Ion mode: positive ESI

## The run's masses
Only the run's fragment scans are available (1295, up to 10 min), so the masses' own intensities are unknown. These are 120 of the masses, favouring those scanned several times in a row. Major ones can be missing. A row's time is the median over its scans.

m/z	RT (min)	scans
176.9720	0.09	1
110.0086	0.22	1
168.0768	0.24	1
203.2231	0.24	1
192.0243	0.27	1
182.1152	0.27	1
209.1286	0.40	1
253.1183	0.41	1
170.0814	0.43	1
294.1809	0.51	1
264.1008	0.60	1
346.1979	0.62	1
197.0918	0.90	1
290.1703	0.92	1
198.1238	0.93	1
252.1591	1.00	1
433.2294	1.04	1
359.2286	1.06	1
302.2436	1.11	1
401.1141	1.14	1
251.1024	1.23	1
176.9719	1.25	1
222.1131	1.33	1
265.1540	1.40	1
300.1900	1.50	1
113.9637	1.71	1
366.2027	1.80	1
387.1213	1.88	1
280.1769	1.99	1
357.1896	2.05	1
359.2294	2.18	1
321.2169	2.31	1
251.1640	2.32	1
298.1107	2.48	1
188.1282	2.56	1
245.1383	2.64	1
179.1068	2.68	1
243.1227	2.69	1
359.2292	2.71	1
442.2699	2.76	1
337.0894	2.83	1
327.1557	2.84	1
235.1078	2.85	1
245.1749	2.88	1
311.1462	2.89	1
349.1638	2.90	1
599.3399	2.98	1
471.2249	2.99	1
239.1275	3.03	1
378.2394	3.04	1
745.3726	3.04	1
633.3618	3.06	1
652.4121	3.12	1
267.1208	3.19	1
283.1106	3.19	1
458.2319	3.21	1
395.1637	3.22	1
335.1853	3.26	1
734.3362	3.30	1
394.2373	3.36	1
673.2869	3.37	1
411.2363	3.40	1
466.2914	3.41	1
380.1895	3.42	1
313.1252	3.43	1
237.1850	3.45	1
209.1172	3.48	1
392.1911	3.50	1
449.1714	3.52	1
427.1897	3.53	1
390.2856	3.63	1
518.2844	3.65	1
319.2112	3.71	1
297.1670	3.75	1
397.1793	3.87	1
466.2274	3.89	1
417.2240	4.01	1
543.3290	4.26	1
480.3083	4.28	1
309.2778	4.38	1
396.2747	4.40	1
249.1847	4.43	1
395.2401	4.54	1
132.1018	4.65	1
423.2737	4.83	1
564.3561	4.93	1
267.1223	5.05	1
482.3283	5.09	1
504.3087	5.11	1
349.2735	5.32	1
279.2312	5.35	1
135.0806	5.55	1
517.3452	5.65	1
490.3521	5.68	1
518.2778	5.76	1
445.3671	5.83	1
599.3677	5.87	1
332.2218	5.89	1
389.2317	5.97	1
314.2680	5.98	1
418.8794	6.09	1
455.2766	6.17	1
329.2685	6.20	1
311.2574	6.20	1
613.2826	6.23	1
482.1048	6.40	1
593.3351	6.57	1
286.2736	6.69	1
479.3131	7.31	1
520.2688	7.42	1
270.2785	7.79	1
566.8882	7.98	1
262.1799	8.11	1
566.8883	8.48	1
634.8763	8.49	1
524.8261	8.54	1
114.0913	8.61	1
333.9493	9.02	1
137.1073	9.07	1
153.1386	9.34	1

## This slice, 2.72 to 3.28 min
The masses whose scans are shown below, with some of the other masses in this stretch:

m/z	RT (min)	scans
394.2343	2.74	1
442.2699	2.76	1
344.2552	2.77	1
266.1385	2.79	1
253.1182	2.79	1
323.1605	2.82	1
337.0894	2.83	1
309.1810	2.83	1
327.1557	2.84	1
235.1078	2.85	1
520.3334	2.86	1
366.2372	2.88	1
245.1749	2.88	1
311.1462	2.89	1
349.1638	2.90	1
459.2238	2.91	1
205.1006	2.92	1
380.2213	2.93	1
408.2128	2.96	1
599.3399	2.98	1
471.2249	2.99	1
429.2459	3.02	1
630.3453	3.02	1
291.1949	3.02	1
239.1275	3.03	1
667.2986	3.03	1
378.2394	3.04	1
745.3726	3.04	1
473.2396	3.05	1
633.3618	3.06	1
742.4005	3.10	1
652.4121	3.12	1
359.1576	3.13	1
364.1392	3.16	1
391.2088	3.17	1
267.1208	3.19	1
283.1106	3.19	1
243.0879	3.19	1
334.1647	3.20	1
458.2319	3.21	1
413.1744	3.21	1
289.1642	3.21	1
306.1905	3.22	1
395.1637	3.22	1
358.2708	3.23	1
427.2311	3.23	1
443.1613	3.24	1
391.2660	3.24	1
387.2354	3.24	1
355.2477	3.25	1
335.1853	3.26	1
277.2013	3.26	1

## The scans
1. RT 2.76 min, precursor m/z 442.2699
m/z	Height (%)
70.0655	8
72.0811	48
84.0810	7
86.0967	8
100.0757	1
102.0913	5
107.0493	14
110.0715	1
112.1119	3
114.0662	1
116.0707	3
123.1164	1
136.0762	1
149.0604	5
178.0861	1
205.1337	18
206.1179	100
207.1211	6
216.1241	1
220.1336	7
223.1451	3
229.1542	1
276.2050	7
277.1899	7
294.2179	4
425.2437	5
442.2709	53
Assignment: Likely formula C25H35N3O4 ([M+H]+, ion C25H36N3O4+). Class: Phenols.
Assigned peaks: 70.0655 = C4H8N+ | 72.0811 = C4H10N+ | 84.0810 = C5H10N+ | 86.0967 = C5H12N+ | 102.0913 = C5H12NO+ | 107.0493 = C7H7O+ | 149.0604 = C9H9O2+ | 205.1337 = C12H17N2O+ | 206.1179 = C12H16NO2+ | 220.1336 = C13H18NO2+ | 277.1899 = C16H25N2O2+ loss of C9H11NO2 | 294.2179 = C16H28N3O2+ loss of C9H8O2 | 425.2437 = C25H33N2O4+ loss of NH3 | 442.2709 = precursor
Candidates for C25H35N3O4 [M+H]+, with the chance of each: NCCCCN(CCCNC(=O)CCc1ccc(O)cc1)C(=O)CCc1ccc(O)cc1 (in silico): 0.17 | O=C(CCc1ccc(O)cc1)NCCCCNCCCNC(=O)CCc1ccc(O)cc1 (in silico): 0.03 | not listed: 0.80

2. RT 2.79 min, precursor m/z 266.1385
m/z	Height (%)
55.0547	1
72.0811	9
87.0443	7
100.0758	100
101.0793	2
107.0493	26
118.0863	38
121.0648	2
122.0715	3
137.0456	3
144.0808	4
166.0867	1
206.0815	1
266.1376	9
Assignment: Composition C14H20NO4+; not identified further.
Assigned peaks: 72.0811 = C4H10N+ loss of C10H10O4 | 87.0443 = C4H7O2+ loss of C10H13NO2 | 100.0758 = C5H10NO+ loss of C9H10O3 | 107.0493 = C7H7O+ loss of C7H13NO3 | 118.0863 = C5H12NO2+ loss of C9H8O2 | 144.0808 = C10H10N+ loss of C4H10O4 | 266.1376 = precursor

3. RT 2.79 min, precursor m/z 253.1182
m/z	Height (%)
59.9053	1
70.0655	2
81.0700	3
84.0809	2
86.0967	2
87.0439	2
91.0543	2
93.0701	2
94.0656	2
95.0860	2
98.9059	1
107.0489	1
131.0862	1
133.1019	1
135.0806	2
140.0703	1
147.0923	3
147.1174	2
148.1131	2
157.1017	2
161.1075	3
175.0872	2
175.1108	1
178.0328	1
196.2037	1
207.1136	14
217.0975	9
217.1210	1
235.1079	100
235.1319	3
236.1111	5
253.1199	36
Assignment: Likely formula C12H16N2O4 ([M+H]+, ion C12H17N2O4+).
Assigned peaks: 207.1136 = C11H15N2O2+ loss of CH2O2 | 217.0975 = C12H13N2O2+ loss of 2 H2O | 235.1079 = C12H15N2O3+ loss of H2O | 253.1199 = precursor
Candidates for C12H16N2O4 [M+H]+, with the chance of each: 3-ethyl-2,5-pyrazinedipropanoic acid, CCc1nc(CCC(=O)O)cnc1CCC(=O)O: 0.32 | Cc1nc(CCC(=O)O)c(C)nc1CCC(=O)O: 0.13 | OCC1Cc2nc3c(nc2CO1)C(CO)OCC3: 0.05 | not listed: 0.50

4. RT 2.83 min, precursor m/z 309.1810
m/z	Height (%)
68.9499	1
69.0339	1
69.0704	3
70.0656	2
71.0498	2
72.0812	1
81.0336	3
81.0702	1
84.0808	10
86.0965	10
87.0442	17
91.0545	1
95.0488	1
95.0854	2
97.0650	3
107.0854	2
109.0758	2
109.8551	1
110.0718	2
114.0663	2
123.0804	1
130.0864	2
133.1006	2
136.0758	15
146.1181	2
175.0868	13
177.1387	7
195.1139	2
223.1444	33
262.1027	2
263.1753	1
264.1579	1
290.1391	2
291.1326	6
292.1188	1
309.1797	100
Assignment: Best ion formula, uncertain: C16H25N2O4+.
Assigned peaks: 69.0704 = C5H9+ | 70.0656 = C4H8N+ | 71.0498 = C4H7O+ | 72.0812 = C4H10N+ | 81.0336 = C5H5O+ | 81.0702 = C6H9+ | 84.0808 = C5H10N+ | 86.0965 = C5H12N+ | 87.0442 = C4H7O2+ | 95.0488 = C6H7O+ | 95.0854 = C7H11+ | 97.0650 = C6H9O+ | 107.0854 = C8H11+ | 109.0758 = C6H9N2+ | 123.0804 = C8H11O+ loss of C8H14N2O3 | 130.0864 = C6H12NO2+ loss of C10H13NO2 | 133.1006 = C10H13+ loss of C6H12N2O4 | 136.0758 = C8H10NO+ loss of C8H15NO3 | 146.1181 = C7H16NO2+ loss of C9H9NO2 | 175.0868 = C10H11N2O+ loss of C6H14O3 | 177.1387 = C11H17N2+ loss of C5H8O4 | 195.1139 = C10H15N2O2+ loss of C6H10O2 | 223.1444 = C12H19N2O2+ loss of C4H6O2 | 263.1753 = C15H23N2O2+ loss of CH2O2 | 309.1797 = precursor

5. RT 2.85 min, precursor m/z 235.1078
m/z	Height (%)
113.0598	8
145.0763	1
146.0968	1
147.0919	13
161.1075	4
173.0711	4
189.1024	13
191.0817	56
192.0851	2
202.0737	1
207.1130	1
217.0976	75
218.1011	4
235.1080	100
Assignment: Elutes with scan 3, and together they fit one molecule, C12H16N2O4, as [M+H]+ there and [M+H-H2O]+ here. That would make the ion C12H15N2O3+.
Assigned peaks: 113.0598 = C6H9O2+ loss of C6H6N2O | 147.0919 = C9H11N2+ loss of C3H4O3 | 161.1075 = C10H13N2+ loss of C2H2O3 | 173.0711 = C10H9N2O+ loss of C2H6O2 | 189.1024 = C11H13N2O+ loss of CH2O2 | 191.0817 = C10H11N2O2+ loss of C2H4O | 217.0976 = C12H13N2O2+ loss of H2O | 235.1080 = precursor

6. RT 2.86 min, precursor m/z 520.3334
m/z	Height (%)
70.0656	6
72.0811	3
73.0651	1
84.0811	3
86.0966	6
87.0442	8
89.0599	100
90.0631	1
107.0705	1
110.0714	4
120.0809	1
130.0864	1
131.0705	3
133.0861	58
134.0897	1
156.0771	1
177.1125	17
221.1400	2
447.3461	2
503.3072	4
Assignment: Composition C22H50NO12+; not identified further. Class: Organooxygen compounds.
Assigned peaks: 87.0442 = C4H7O2+ | 89.0599 = C4H9O2+ | 133.0861 = C6H13O3+ | 177.1125 = C8H17O4+ | 503.3072 = C22H47O12+ loss of NH3

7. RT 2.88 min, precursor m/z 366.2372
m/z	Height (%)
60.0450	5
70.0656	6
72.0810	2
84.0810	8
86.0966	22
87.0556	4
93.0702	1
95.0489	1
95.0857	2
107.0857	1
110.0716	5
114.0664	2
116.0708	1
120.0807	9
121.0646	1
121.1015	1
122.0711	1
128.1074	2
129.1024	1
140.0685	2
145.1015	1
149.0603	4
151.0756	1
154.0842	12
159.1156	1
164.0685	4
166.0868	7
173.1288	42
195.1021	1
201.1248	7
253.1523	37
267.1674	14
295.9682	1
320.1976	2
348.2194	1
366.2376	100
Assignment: Likely formula C17H33N3O4 ([M+Na]+, ion C17H33N3NaO4+).
Assigned peaks: 60.0450 = C2H6NO+ | 70.0656 = C4H8N+ | 72.0810 = C4H10N+ | 84.0810 = C5H10N+ | 86.0966 = C5H12N+ | 87.0556 = C3H7N2O+ | 95.0857 = C7H11+ | 110.0716 = C5H8N3+ | 120.0807 = C8H10N+ | 140.0685 = C5H11NNaO2+ | 149.0603 = C9H9O2+ | 154.0842 = C6H13NNaO2+ | 164.0685 = C7H11NNaO2+ | 166.0868 = C9H12NO2+ | 173.1288 = C8H17N2O2+ loss of C9H16NNaO2 | 201.1248 = C12H18NaO+ loss of C5H15N3O3 | 253.1523 = C11H22N2NaO3+ loss of C6H11NO | 267.1674 = C12H24N2NaO3+ loss of C5H9NO | 366.2376 = precursor

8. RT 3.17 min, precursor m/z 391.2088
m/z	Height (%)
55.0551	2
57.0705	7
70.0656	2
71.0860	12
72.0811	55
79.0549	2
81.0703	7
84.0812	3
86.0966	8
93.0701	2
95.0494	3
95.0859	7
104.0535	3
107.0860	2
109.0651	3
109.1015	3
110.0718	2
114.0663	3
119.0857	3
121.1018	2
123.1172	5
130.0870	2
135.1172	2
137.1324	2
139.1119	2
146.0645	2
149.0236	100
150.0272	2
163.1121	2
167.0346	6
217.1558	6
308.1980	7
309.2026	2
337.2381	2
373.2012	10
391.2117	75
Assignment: Composition C20H32NaO6+; not identified further.
Assigned peaks: 57.0705 = C4H9+ | 71.0860 = C5H11+ | 81.0703 = C6H9+ | 95.0859 = C7H11+ | 123.1172 = C9H15+ | 149.0236 = C8H5O3+ | 167.0346 = C8H7O4+ | 217.1558 = C13H22NaO+ loss of C7H10O5 | 391.2117 = precursor

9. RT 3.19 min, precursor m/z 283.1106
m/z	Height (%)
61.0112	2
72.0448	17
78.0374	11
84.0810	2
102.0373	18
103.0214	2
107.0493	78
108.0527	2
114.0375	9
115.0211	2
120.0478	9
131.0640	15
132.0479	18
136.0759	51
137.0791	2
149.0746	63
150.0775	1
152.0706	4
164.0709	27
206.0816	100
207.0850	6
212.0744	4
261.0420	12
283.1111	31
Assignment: Likely formula C13H18N2O3S ([M+H]+, ion C13H19N2O3S+).
Assigned peaks: 72.0448 = C3H6NO+ | 78.0374 = C2H8NS+ | 102.0373 = C4H8NS+ loss of C9H11NO3 | 107.0493 = C7H7O+ loss of C6H12N2O2S | 114.0375 = C5H8NS+ loss of C8H11NO3 | 120.0478 = C4H10NOS+ loss of C9H9NO2 | 131.0640 = C5H11N2S+ loss of C8H8O3 | 132.0479 = C5H10NOS+ loss of C8H9NO2 | 136.0759 = C8H10NO+ loss of C5H9NO2S | 149.0746 = C5H13N2OS+ loss of C8H6O2 | 164.0709 = C9H10NO2+ loss of C4H9NOS | 206.0816 = C11H12NO3+ loss of C2H7NS | 283.1111 = precursor
Candidates for C13H18N2O3S [M+H]+, with the chance of each: O=C(CCN=C(O)Cc1ccc(O)cc1)NCCS (in silico): 0.12 | not listed: 0.88

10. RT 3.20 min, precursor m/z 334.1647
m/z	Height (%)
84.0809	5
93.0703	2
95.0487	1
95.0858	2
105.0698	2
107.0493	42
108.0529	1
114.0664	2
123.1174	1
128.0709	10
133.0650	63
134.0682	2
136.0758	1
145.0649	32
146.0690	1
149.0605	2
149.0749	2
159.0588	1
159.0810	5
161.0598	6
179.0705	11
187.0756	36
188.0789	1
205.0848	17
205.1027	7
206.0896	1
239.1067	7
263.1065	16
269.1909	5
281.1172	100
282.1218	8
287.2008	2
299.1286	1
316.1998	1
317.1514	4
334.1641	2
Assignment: Likely formula C18H20O5 ([M+NH4]+, ion C18H24NO5+).
Assigned peaks: 107.0493 = C7H7O+ | 133.0650 = C9H9O+ | 145.0649 = C10H9O+ loss of C8H15NO4 | 159.0810 = C11H11O+ loss of C7H13NO4 | 161.0598 = C10H9O2+ loss of C8H15NO3 | 179.0705 = C10H11O3+ loss of C8H13NO2 | 187.0756 = C12H11O2+ loss of C6H13NO3 | 239.1067 = C16H15O2+ | 263.1065 = C18H15O2+ | 281.1172 = C18H17O3+ loss of 2 H2O + NH3 | 334.1641 = precursor

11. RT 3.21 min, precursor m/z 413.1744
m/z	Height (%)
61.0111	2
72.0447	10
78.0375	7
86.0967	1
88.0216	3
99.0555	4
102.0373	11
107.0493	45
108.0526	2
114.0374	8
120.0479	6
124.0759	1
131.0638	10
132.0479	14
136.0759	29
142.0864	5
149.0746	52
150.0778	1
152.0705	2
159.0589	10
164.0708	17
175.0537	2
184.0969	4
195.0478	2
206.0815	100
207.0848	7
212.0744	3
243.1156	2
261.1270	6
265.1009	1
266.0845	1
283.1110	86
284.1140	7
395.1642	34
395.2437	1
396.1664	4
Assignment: Likely formula C19H28N2O6S ([M+H]+, ion C19H29N2O6S+). Class: Carboxylic acids and derivatives.
Assigned peaks: 72.0447 = C3H6NO+ | 78.0375 = C2H8NS+ | 102.0373 = C4H8NS+ | 107.0493 = C7H7O+ | 114.0374 = C5H8NS+ | 120.0479 = C4H10NOS+ | 131.0638 = C5H11N2S+ | 132.0479 = C5H10NOS+ | 136.0759 = C8H10NO+ | 142.0864 = C7H12NO2+ | 149.0746 = C5H13N2OS+ | 159.0589 = C6H11N2OS+ | 164.0708 = C9H10NO2+ | 184.0969 = C9H14NO3+ | 206.0815 = C11H12NO3+ | 261.1270 = C11H21N2O3S+ loss of C8H8O3 | 283.1110 = C13H19N2O3S+ loss of C6H10O3 | 395.1642 = C19H27N2O5S+ loss of H2O
Candidates for C19H28N2O6S [M+H]+, with the chance of each: CC(C)(CO)C(O)C(=O)NCCC(=O)NCCSC(=O)Cc1ccc(O)cc1 (in silico): 0.18 | not listed: 0.82

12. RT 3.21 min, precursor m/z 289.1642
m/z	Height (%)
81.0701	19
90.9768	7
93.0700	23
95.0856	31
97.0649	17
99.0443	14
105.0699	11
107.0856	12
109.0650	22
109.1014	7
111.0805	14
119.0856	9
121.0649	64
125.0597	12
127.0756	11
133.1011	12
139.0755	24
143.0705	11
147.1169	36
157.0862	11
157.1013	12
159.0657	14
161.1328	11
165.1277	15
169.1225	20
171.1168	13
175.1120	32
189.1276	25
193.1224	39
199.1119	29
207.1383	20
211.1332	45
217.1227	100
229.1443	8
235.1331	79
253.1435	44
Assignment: Likely formula C14H24O6 ([M+H]+, ion C14H25O6+).
Assigned peaks: 81.0701 = C6H9+ | 93.0700 = C7H9+ loss of C7H16O6 | 95.0856 = C7H11+ loss of C7H14O6 | 97.0649 = C6H9O+ loss of C8H16O5 | 99.0443 = C5H7O2+ loss of C9H18O4 | 105.0699 = C8H9+ | 107.0856 = C8H11+ loss of C6H14O6 | 109.0650 = C7H9O+ loss of C7H16O5 | 109.1014 = C8H13+ loss of C6H12O6 | 111.0805 = C7H11O+ loss of C7H14O5 | 119.0856 = C9H11+ | 121.0649 = C8H9O+ | 125.0597 = C7H9O2+ loss of C7H16O4 | 127.0756 = C7H11O2+ loss of C7H14O4 | 133.1011 = C10H13+ | 139.0755 = C8H11O2+ loss of C6H14O4 | 143.0705 = C7H11O3+ loss of C7H14O3 | 147.1169 = C11H15+ | 157.0862 = C8H13O3+ loss of C6H12O3 | 157.1013 = C12H13+ | 159.0657 = C7H11O4+ loss of C7H14O2 | 161.1328 = C12H17+ | 165.1277 = C11H17O+ loss of C3H8O5 | 169.1225 = C10H17O2+ loss of C4H8O4 | 171.1168 = C13H15+ | 175.1120 = C12H15O+ | 189.1276 = C13H17O+ | 193.1224 = C12H17O2+ | 199.1119 = C14H15O+ | 207.1383 = C13H19O2+ | 211.1332 = C12H19O3+ loss of C2H6O3 | 217.1227 = C14H17O2+ | 229.1443 = C12H21O4+ loss of C2H4O2 | 235.1331 = C14H19O3+ loss of 3 H2O | 253.1435 = C14H21O4+ loss of 2 H2O
Candidates for C14H24O6 [M+H]+, with the chance of each: 3,10-dihydroxy-4,9-dimethyldodec-6-enedioic acid, CC(CC=CCC(C)C(O)CC(=O)O)C(O)CC(=O)O: 0.30 | not listed: 0.70

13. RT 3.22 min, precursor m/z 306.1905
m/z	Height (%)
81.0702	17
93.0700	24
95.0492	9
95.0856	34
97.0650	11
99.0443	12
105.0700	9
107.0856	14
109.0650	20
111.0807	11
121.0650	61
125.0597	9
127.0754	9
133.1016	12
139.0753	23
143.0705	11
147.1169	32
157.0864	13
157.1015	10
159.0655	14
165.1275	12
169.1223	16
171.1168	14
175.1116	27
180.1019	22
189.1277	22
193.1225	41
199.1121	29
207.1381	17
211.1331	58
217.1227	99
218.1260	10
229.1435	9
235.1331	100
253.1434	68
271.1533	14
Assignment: Elutes with scan 12, and together they fit one molecule, C14H24O6, as [M+H]+ there and [M+NH4]+ here. The ion is then C14H28NO6+.
Assigned peaks: 81.0702 = C6H9+ | 93.0700 = C7H9+ | 95.0492 = C6H7O+ | 95.0856 = C7H11+ | 97.0650 = C6H9O+ | 99.0443 = C5H7O2+ | 105.0700 = C8H9+ | 107.0856 = C8H11+ | 109.0650 = C7H9O+ | 111.0807 = C7H11O+ loss of C7H17NO5 | 121.0650 = C8H9O+ | 125.0597 = C7H9O2+ | 127.0754 = C7H11O2+ loss of C7H17NO4 | 133.1016 = C10H13+ | 139.0753 = C8H11O2+ | 143.0705 = C7H11O3+ loss of C7H17NO3 | 147.1169 = C11H15+ | 157.0864 = C8H13O3+ loss of C6H15NO3 | 157.1015 = C12H13+ | 159.0655 = C7H11O4+ loss of C7H17NO2 | 165.1275 = C11H17O+ | 169.1223 = C10H17O2+ loss of C4H11NO4 | 171.1168 = C13H15+ | 175.1116 = C12H15O+ | 189.1277 = C13H17O+ | 193.1225 = C12H17O2+ | 207.1381 = C13H19O2+ | 211.1331 = C12H19O3+ | 217.1227 = C14H17O2+ | 229.1435 = C12H21O4+ loss of C2H7NO2 | 235.1331 = C14H19O3+ | 253.1434 = C14H21O4+ loss of 2 H2O + NH3 | 271.1533 = C14H23O5+ loss of H2O + NH3
Candidates for C14H24O6 [M+NH4]+, with the chance of each: 3,10-dihydroxy-4,9-dimethyldodec-6-enedioic acid, CC(CC=CCC(C)C(O)CC(=O)O)C(O)CC(=O)O: 0.29 | not listed: 0.71

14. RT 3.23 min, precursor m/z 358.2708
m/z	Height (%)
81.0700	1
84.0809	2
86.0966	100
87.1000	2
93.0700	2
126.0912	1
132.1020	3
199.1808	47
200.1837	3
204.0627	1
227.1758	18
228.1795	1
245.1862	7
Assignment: Likely formula C18H35N3O4 ([M+H]+, ion C18H36N3O4+).
Assigned peaks: 86.0966 = C5H12N+ | 199.1808 = C11H23N2O+ loss of C7H13NO3 | 227.1758 = C12H23N2O2+ loss of C6H13NO2 | 245.1862 = C12H25N2O3+ loss of C6H11NO
Candidates for C18H35N3O4 [M+H]+, with the chance of each: Leu-leu-leu, CC(C)CC(N)C(=O)NC(CC(C)C)C(=O)NC(CC(C)C)C(=O)O: 0.15 | Ile-Ile-Ile, CCC(C)C(N)C(=O)NC(C(=O)NC(C(=O)O)C(C)CC)C(C)CC: 0.04 | not listed: 0.81

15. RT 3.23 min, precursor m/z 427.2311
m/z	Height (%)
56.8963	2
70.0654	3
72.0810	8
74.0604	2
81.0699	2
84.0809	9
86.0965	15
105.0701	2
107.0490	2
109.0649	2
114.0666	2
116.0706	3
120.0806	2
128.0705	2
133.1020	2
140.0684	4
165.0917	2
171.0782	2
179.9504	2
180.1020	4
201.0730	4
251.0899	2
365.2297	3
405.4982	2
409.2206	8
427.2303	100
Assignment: Losses from the precursor: H2O to 409.2206. Fragments with one fitting formula: 165.0917 C10H13O2+, 133.1020 C10H13+, 120.0806 C8H10N+, 116.0706 C5H10NO2+, 109.0649 C7H9O+, 105.0701 C8H9+, 86.0965 C5H12N+, 84.0809 C5H10N+, 81.0699 C6H9+, 74.0604 C3H8NO+, 72.0810 C4H10N+, 70.0654 C4H8N+. Often a marker: 86.0965 (leucine or isoleucine immonium), 84.0809 (lysine or pipecolate immonium), 70.0654 (proline immonium); isomers are possible. Tentative formulas, best first: C21H32N4NaO4+, score 0.13.

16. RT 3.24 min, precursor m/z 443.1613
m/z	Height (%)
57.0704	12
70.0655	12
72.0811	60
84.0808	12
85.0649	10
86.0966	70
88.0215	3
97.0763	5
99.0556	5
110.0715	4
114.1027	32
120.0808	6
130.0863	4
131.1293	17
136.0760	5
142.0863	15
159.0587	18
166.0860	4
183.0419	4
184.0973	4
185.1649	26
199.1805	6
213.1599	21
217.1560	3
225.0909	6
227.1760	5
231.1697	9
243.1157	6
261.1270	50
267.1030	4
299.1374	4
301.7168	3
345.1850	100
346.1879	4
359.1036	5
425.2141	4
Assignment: Likely formula C16H31N2O8PS ([M+H]+, ion C16H32N2O8PS+). Class: Carboxylic acids and derivatives.
Assigned peaks: 57.0704 = C4H9+ | 70.0655 = C4H8N+ | 72.0811 = C4H10N+ | 84.0808 = C5H10N+ | 85.0649 = C5H9O+ | 86.0966 = C5H12N+ | 97.0763 = C5H9N2+ | 99.0556 = C4H7N2O+ | 120.0808 = C8H10N+ | 136.0760 = C8H10NO+ | 142.0863 = C7H12NO2+ | 159.0587 = C6H11N2OS+ | 183.0419 = C5H12O5P+ | 185.1649 = C10H21N2O+ | 199.1805 = C11H23N2O+ | 213.1599 = C11H21N2O2+ | 227.1760 = C12H23N2O2+ | 231.1697 = C11H23N2O3+ | 261.1270 = C11H21N2O3S+ loss of C5H11O5P | 345.1850 = C16H29N2O4S+ loss of H3PO4 | 359.1036 = C11H24N2O7PS+ loss of C5H8O

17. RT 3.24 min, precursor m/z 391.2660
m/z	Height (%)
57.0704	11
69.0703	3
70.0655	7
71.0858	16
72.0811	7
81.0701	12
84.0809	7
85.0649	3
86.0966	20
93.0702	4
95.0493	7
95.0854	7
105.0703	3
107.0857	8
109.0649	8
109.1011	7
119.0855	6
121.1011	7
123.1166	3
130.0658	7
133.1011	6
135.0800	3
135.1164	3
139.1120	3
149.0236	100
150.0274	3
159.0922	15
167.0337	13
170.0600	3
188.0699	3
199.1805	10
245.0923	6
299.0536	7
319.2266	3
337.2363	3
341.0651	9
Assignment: Fragments with one fitting formula: 159.0922 C10H11N2+, 133.1011 C10H13+, 130.0658 C9H8N+, 121.1011 C9H13+, 119.0855 C9H11+, 109.1011 C8H13+, 109.0649 C7H9O+, 107.0857 C8H11+, 95.0854 C7H11+, 95.0493 C6H7O+, 86.0966 C5H12N+, 84.0809 C5H10N+, 81.0701 C6H9+, 72.0811 C4H10N+, 71.0858 C5H11+, 70.0655 C4H8N+, 57.0704 C4H9+. Often a marker: 159.0922 (tryptophan immonium), 86.0966 (leucine or isoleucine immonium); isomers are possible.

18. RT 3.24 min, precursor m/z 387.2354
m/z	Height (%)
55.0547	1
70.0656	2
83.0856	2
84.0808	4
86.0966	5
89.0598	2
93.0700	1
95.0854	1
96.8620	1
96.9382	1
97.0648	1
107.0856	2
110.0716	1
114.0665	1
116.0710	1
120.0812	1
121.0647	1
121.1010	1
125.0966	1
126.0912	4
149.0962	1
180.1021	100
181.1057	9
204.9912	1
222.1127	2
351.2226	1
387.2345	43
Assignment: Best ion formula, uncertain: C18H36NaO7+. This ion alone may not settle the call. Some main peaks are unassigned, so the spectrum may be mixed.

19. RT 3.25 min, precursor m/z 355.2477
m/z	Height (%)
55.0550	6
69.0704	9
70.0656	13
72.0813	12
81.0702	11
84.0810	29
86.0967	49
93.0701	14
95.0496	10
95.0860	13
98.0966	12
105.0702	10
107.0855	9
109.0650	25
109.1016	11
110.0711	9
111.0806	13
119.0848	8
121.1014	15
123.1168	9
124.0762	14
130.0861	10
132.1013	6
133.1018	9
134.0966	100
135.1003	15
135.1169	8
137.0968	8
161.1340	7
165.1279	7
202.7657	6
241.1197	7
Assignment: Fragments with one fitting formula: 165.1279 C11H17O+, 137.0968 C9H13O+, 135.1169 C10H15+, 134.0966 C9H12N+, 133.1018 C10H13+, 124.0762 C7H10NO+, 123.1168 C9H15+, 121.1014 C9H13+, 119.0848 C9H11+, 111.0806 C7H11O+, 109.1016 C8H13+, 109.0650 C7H9O+, 107.0855 C8H11+, 105.0702 C8H9+, 98.0966 C6H12N+, 95.0860 C7H11+, 95.0496 C6H7O+, 93.0701 C7H9+, 86.0967 C5H12N+, 84.0810 C5H10N+, 81.0702 C6H9+, 72.0813 C4H10N+, 70.0656 C4H8N+, 69.0704 C5H9+, 55.0550 C4H7+. Often a marker: 86.0967 (leucine or isoleucine immonium), 84.0810 (lysine or pipecolate immonium); isomers are possible.

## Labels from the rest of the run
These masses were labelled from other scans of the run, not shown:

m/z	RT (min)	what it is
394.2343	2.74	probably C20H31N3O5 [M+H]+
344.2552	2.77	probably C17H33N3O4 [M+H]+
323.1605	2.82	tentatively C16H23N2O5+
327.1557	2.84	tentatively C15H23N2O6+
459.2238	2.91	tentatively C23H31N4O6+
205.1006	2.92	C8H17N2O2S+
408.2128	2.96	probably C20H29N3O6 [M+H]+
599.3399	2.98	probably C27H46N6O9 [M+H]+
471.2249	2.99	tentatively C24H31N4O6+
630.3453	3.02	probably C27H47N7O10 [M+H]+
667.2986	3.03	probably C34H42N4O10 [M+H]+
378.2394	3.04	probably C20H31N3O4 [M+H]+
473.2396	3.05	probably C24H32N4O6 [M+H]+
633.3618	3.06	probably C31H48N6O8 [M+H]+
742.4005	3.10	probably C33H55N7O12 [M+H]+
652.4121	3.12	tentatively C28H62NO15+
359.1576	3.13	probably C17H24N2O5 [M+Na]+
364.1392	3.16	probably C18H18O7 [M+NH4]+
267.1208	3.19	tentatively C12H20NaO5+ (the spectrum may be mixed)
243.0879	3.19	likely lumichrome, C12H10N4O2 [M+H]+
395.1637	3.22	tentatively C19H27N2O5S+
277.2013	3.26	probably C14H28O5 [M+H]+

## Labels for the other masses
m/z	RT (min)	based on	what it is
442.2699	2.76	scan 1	probably C25H35N3O4 [M+H]+
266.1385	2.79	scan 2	C14H20NO4+
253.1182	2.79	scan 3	probably C12H16N2O4 [M+H]+
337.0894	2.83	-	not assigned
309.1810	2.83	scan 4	tentatively C16H25N2O4+
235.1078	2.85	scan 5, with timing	probably [M+H-H2O]+ of the molecule that gives 253.1182 (C12H16N2O4)
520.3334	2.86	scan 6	C22H50NO12+
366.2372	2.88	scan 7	probably C17H33N3O4 [M+Na]+
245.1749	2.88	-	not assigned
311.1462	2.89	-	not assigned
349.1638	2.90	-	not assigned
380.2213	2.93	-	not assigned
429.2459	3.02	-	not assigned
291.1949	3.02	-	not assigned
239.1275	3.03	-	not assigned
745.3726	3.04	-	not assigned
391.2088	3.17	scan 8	C20H32NaO6+
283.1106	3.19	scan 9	probably C13H18N2O3S [M+H]+
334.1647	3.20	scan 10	probably C18H20O5 [M+NH4]+
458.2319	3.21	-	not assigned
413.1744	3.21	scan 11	probably C19H28N2O6S [M+H]+
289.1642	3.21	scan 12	probably C14H24O6 [M+H]+
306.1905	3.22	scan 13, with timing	probably [M+NH4]+ of the molecule that gives 289.1642 (C14H24O6)
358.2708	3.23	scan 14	probably C18H35N3O4 [M+H]+
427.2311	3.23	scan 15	not assigned
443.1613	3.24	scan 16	probably C16H31N2O8PS [M+H]+
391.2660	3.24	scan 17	not assigned
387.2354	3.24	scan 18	tentatively C18H36NaO7+ (the spectrum may be mixed)
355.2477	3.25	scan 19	not assigned
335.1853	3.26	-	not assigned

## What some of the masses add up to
- At 2.79 min, 2 masses probably come from one molecule, C12H16N2O4: 253.1182 [M+H]+ and 235.1078 [M+H-H2O]+.
- At 3.21 min, 2 masses probably come from one molecule, C14H24O6: 289.1642 [M+H]+ and 306.1905 [M+NH4]+.